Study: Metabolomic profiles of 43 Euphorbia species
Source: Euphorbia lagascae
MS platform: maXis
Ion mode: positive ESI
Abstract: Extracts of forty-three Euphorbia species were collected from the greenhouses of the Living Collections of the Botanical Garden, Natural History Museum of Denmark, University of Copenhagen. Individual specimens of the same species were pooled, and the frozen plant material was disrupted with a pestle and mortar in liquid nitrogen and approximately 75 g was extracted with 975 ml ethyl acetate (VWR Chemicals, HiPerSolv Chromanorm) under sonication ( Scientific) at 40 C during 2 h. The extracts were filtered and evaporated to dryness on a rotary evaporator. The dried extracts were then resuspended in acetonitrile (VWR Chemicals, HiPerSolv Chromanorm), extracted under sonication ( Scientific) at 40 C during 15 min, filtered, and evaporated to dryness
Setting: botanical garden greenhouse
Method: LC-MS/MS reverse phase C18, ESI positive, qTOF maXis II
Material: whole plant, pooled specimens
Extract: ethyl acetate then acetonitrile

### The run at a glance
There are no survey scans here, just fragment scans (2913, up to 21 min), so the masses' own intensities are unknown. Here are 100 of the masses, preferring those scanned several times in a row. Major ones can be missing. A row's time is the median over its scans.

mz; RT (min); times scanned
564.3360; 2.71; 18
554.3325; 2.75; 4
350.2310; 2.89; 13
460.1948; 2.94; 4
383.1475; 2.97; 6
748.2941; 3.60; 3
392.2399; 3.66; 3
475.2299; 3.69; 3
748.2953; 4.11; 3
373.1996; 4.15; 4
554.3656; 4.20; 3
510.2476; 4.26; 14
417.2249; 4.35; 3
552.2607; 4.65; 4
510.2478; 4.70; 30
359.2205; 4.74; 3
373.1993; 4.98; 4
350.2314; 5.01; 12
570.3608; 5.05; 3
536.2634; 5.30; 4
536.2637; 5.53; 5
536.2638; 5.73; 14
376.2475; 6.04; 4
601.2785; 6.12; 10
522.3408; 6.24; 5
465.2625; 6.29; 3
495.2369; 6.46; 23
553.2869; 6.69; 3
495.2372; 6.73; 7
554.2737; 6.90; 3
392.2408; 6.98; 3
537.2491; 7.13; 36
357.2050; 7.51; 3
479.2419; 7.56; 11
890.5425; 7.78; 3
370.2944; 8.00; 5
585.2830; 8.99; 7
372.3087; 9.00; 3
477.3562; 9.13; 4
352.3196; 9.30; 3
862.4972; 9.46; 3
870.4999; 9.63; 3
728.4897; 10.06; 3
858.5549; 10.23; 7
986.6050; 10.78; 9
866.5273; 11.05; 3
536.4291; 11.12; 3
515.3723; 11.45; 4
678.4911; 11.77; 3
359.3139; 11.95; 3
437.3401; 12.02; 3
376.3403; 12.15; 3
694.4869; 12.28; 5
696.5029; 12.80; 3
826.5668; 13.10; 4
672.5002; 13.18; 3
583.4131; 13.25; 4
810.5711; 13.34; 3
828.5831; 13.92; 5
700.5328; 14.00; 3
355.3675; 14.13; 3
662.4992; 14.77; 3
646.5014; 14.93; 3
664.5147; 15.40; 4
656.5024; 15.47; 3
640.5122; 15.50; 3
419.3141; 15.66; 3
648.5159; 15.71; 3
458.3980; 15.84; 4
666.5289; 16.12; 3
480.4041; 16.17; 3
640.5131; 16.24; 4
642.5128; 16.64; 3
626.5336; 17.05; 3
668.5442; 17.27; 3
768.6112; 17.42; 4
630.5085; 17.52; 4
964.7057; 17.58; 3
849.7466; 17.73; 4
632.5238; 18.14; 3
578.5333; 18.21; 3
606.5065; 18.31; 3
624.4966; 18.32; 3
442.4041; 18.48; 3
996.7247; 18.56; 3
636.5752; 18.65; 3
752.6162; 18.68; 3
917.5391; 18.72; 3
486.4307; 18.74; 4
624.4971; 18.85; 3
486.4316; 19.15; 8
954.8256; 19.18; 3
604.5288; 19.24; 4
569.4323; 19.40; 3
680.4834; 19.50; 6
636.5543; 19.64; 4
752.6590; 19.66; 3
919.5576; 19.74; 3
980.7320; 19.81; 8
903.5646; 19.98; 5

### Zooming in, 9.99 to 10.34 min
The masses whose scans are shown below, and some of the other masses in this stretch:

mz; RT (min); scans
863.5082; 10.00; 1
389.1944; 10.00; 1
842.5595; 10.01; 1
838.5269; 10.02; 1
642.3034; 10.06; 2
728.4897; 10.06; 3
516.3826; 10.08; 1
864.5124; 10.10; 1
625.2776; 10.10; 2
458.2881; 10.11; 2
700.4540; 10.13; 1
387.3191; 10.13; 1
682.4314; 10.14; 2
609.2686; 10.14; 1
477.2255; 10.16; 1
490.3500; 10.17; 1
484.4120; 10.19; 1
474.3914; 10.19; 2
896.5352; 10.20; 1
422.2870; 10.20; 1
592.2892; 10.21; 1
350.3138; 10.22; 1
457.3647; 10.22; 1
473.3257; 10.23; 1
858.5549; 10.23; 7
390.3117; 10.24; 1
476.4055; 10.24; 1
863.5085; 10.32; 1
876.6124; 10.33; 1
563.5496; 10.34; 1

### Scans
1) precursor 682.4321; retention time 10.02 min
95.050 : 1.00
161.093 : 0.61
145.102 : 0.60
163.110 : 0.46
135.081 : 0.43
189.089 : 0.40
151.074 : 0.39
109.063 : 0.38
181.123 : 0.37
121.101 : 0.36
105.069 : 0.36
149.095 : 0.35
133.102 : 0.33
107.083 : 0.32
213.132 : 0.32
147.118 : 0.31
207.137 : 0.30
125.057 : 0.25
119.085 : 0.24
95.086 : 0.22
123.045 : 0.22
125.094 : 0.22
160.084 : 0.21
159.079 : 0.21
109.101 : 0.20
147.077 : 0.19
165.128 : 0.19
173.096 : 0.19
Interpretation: By mass alone: 149.095 C10H13O+, 119.085 C9H11+, 109.101 C8H13+, 105.069 C8H9+.

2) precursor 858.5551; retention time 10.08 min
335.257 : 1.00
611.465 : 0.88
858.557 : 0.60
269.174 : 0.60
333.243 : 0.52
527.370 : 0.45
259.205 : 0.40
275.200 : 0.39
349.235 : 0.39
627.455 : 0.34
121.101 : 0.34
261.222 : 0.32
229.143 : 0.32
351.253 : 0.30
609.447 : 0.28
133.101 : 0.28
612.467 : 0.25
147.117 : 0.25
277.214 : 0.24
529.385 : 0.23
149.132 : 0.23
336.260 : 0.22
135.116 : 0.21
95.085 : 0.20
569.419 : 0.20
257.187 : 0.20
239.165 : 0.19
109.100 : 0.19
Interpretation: By mass alone: 109.100 C8H13+, 95.085 C7H11+.

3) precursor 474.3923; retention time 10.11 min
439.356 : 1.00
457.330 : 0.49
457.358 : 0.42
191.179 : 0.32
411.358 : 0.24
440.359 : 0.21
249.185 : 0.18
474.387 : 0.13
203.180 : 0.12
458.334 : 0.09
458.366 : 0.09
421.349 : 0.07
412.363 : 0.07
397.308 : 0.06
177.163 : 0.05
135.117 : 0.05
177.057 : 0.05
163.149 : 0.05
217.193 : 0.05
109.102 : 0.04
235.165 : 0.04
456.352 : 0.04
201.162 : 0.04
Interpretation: Tentative composition C30H52NO3+. This ion alone may not settle the call.

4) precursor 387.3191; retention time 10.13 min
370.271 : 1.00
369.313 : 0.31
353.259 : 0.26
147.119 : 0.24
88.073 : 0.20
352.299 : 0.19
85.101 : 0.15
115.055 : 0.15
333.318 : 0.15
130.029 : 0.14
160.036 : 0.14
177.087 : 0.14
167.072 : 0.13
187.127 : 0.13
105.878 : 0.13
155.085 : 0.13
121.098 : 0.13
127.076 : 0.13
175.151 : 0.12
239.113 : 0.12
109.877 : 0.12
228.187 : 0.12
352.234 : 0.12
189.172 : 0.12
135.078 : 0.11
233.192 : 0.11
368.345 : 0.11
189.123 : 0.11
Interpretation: By mass alone: 155.085 C12H11+, 85.101 C6H13+.

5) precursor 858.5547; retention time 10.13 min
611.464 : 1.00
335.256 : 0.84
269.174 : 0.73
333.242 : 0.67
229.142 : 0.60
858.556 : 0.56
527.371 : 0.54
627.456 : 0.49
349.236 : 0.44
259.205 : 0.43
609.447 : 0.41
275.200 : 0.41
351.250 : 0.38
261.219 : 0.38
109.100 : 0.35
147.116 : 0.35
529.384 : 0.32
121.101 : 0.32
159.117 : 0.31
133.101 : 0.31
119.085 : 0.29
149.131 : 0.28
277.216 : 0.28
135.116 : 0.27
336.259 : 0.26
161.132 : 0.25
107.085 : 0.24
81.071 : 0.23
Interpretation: By mass alone: 119.085 C9H11+, 109.100 C8H13+, 107.085 C8H11+.

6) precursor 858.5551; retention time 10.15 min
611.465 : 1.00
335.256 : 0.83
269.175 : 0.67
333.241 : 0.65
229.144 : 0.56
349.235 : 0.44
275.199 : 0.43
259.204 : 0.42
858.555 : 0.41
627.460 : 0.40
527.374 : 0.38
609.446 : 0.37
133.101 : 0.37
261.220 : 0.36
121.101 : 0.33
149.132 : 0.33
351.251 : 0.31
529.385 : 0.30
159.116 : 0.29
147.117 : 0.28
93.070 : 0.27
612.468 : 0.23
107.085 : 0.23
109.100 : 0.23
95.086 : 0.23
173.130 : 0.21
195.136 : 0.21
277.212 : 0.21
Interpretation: By mass alone: 159.116 C12H15+, 109.100 C8H13+, 107.085 C8H11+, 95.086 C7H11+, 93.070 C7H9+.

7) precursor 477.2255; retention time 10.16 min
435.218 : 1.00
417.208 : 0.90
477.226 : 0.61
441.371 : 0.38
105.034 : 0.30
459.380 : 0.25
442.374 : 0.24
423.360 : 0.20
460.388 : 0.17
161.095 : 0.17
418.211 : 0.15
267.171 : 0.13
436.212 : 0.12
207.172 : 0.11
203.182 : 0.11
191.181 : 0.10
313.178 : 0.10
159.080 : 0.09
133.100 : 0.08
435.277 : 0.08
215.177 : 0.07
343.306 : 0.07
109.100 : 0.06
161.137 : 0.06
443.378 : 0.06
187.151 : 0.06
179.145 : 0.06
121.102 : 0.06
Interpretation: Ion formula C29H33O6+; adduct and structure open. May be an in-source fragment.

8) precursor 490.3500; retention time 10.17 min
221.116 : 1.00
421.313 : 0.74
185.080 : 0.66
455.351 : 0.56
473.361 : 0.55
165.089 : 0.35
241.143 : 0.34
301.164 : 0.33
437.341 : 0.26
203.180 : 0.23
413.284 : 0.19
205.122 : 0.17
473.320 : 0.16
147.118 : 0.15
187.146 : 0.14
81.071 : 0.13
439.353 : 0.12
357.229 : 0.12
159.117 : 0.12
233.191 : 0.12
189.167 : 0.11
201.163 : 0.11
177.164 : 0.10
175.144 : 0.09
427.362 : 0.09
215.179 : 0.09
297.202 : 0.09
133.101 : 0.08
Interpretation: Tentative composition C29H48NO5+.

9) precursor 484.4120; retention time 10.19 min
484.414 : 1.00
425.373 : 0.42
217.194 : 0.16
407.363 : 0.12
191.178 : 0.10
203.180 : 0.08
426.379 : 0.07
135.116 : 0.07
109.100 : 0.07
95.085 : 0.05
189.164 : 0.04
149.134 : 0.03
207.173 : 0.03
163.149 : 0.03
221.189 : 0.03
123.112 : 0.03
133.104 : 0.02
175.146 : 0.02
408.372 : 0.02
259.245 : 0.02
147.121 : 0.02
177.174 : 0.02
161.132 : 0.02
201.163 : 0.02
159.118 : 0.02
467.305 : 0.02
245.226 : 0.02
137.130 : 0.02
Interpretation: Tentative composition C32H54NO2+. Estimated probability 0.66. Likely class: Prenol lipids.
Peaks: m/z 95.085 C7H11+; m/z 109.100 C8H13+; m/z 175.146 C13H19+; m/z 191.178 C14H23+; m/z 201.163 C15H21+; m/z 207.173 C14H23O+; m/z 217.194 C16H25+; m/z 221.189 C15H25O+; m/z 407.363 C30H47+; m/z 425.373 C30H49O+; m/z 484.414 C32H54NO2+ precursor

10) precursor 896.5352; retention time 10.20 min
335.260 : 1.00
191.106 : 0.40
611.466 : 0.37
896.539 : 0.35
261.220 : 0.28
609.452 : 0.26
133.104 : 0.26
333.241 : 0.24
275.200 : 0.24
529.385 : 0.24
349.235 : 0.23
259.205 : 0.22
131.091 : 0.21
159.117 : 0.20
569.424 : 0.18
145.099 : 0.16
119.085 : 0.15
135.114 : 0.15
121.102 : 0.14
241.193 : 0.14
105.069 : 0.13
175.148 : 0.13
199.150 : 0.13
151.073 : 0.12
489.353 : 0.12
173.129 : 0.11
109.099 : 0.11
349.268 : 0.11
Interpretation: By mass alone: 145.099 C11H13+, 119.085 C9H11+, 105.069 C8H9+.

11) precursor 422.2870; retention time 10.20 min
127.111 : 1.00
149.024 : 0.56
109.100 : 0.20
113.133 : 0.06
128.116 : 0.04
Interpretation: Tentative composition C24H40NO5+. Estimated probability 0.86.
Peaks: m/z 109.100 C8H13+; m/z 127.111 C8H15O+

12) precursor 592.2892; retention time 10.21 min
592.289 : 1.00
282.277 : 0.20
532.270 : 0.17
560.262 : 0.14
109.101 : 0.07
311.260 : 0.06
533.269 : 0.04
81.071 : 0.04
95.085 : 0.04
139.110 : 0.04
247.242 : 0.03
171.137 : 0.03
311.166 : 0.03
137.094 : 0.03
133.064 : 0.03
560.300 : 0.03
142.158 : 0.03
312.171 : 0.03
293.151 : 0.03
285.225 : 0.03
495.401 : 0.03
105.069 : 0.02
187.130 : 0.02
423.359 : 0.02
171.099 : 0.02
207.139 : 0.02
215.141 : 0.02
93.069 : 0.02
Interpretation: Precursor loses CH4O to 560.262. By mass alone: 171.137 C10H19O2+, 142.158 C9H20N+, 105.069 C8H9+, 95.085 C7H11+, 93.069 C7H9+.

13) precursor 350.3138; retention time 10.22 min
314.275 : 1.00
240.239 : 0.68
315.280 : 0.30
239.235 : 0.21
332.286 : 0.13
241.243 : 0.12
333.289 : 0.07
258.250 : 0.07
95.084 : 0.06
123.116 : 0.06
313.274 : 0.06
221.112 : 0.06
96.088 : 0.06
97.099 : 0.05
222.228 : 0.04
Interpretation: By mass alone: 123.116 C9H15+, 95.084 C7H11+.

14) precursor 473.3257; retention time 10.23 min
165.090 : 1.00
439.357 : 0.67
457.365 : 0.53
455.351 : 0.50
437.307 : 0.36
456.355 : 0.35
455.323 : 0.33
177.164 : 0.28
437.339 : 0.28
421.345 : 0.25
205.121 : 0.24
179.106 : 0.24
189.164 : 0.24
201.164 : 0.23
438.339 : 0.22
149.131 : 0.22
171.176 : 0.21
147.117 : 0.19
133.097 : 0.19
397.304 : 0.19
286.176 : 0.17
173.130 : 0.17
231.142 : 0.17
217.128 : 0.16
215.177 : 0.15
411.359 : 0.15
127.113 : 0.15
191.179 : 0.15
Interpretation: Tentative composition C29H45O5+.

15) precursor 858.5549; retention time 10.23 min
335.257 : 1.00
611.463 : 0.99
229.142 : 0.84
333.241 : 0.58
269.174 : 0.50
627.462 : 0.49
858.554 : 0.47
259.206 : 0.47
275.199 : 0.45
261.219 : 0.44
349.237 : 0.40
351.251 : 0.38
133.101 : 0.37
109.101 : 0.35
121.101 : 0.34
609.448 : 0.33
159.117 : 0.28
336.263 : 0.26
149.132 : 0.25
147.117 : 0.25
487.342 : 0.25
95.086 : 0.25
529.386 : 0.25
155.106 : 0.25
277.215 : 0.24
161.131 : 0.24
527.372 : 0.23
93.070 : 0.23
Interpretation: By mass alone: 155.106 C9H15O2+, 109.101 C8H13+.

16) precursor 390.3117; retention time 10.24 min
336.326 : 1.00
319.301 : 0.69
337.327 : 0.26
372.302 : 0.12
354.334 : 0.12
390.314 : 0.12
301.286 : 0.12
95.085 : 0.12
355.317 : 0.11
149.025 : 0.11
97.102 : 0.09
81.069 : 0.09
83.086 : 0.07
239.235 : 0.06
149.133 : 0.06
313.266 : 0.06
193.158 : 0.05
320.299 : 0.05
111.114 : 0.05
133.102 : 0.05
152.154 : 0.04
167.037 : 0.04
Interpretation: Precursor loses HCl to 354.334. By mass alone: 95.085 C7H11+, 81.069 C6H9+.

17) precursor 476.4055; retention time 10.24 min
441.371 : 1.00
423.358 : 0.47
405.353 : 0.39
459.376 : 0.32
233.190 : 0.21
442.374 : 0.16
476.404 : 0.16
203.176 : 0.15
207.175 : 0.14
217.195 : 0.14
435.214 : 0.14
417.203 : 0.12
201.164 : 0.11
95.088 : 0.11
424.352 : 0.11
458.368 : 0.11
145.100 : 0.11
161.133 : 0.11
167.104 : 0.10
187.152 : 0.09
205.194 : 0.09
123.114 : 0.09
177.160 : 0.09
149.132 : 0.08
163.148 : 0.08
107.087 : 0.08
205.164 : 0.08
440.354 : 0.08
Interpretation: Precursor loses NH3 to 459.376. By mass alone: 145.100 C11H13+.

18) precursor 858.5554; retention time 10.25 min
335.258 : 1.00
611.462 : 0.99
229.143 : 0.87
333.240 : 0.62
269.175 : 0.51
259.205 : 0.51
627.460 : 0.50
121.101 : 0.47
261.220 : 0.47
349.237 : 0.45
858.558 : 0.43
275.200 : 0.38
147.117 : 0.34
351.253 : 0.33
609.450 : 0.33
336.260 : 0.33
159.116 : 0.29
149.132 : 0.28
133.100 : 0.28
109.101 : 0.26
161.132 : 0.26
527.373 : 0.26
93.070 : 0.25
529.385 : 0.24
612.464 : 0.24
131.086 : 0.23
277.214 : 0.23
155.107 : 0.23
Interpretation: By mass alone: 159.116 C12H15+, 109.101 C8H13+, 93.070 C7H9+.

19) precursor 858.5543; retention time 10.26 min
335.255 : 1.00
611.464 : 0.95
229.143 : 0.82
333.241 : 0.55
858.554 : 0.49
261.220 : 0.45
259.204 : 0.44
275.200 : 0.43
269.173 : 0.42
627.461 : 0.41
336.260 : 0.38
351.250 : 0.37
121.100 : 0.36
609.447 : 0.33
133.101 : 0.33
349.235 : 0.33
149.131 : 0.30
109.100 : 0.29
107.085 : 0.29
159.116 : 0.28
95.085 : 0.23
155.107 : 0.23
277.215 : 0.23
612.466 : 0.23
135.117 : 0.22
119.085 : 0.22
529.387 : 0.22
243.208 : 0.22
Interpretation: By mass alone: 159.116 C12H15+, 119.085 C9H11+, 109.100 C8H13+, 107.085 C8H11+, 95.085 C7H11+.

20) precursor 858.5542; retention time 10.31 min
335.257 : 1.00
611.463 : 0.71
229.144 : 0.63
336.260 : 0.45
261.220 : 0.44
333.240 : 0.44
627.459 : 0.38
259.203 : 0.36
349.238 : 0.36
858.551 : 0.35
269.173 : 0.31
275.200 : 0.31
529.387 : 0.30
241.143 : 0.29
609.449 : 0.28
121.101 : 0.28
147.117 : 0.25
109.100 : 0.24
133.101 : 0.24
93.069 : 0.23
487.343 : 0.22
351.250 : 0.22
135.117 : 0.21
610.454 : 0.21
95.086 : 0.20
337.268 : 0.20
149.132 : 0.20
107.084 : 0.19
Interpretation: By mass alone: 109.100 C8H13+, 93.069 C7H9+.

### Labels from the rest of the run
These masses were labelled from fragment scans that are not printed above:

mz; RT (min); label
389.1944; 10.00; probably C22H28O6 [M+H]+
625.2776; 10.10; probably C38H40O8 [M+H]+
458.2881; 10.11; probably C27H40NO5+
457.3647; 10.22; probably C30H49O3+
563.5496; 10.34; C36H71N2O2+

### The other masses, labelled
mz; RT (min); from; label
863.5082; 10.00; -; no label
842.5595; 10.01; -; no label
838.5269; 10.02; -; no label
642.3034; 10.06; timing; probably [M+NH4]+ of the molecule that gives 625.2776 (C38H40O8)
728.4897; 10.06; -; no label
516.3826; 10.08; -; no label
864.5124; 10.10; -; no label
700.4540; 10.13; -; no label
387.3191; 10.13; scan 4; no label
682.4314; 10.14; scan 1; no label
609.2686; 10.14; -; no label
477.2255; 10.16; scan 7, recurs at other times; probably C29H33O6+ (perhaps background, or a peak's tail)
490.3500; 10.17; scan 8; tentatively C29H48NO5+
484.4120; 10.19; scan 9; tentatively C32H54NO2+
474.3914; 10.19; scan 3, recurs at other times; tentatively C30H52NO3+ (perhaps background, or a peak's tail)
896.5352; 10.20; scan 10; no label
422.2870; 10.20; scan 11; tentatively C24H40NO5+
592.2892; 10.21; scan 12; no label
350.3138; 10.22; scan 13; no label
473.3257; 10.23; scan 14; tentatively C29H45O5+
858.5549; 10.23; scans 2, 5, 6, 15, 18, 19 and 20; no label
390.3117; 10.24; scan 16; no label
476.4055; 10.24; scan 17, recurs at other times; no label (perhaps background, or a peak's tail)
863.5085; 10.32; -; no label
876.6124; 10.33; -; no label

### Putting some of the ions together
- At 10.10 min, 2 masses probably come from one molecule, C38H40O8: 625.2776 [M+H]+ and 642.3034 [M+NH4]+.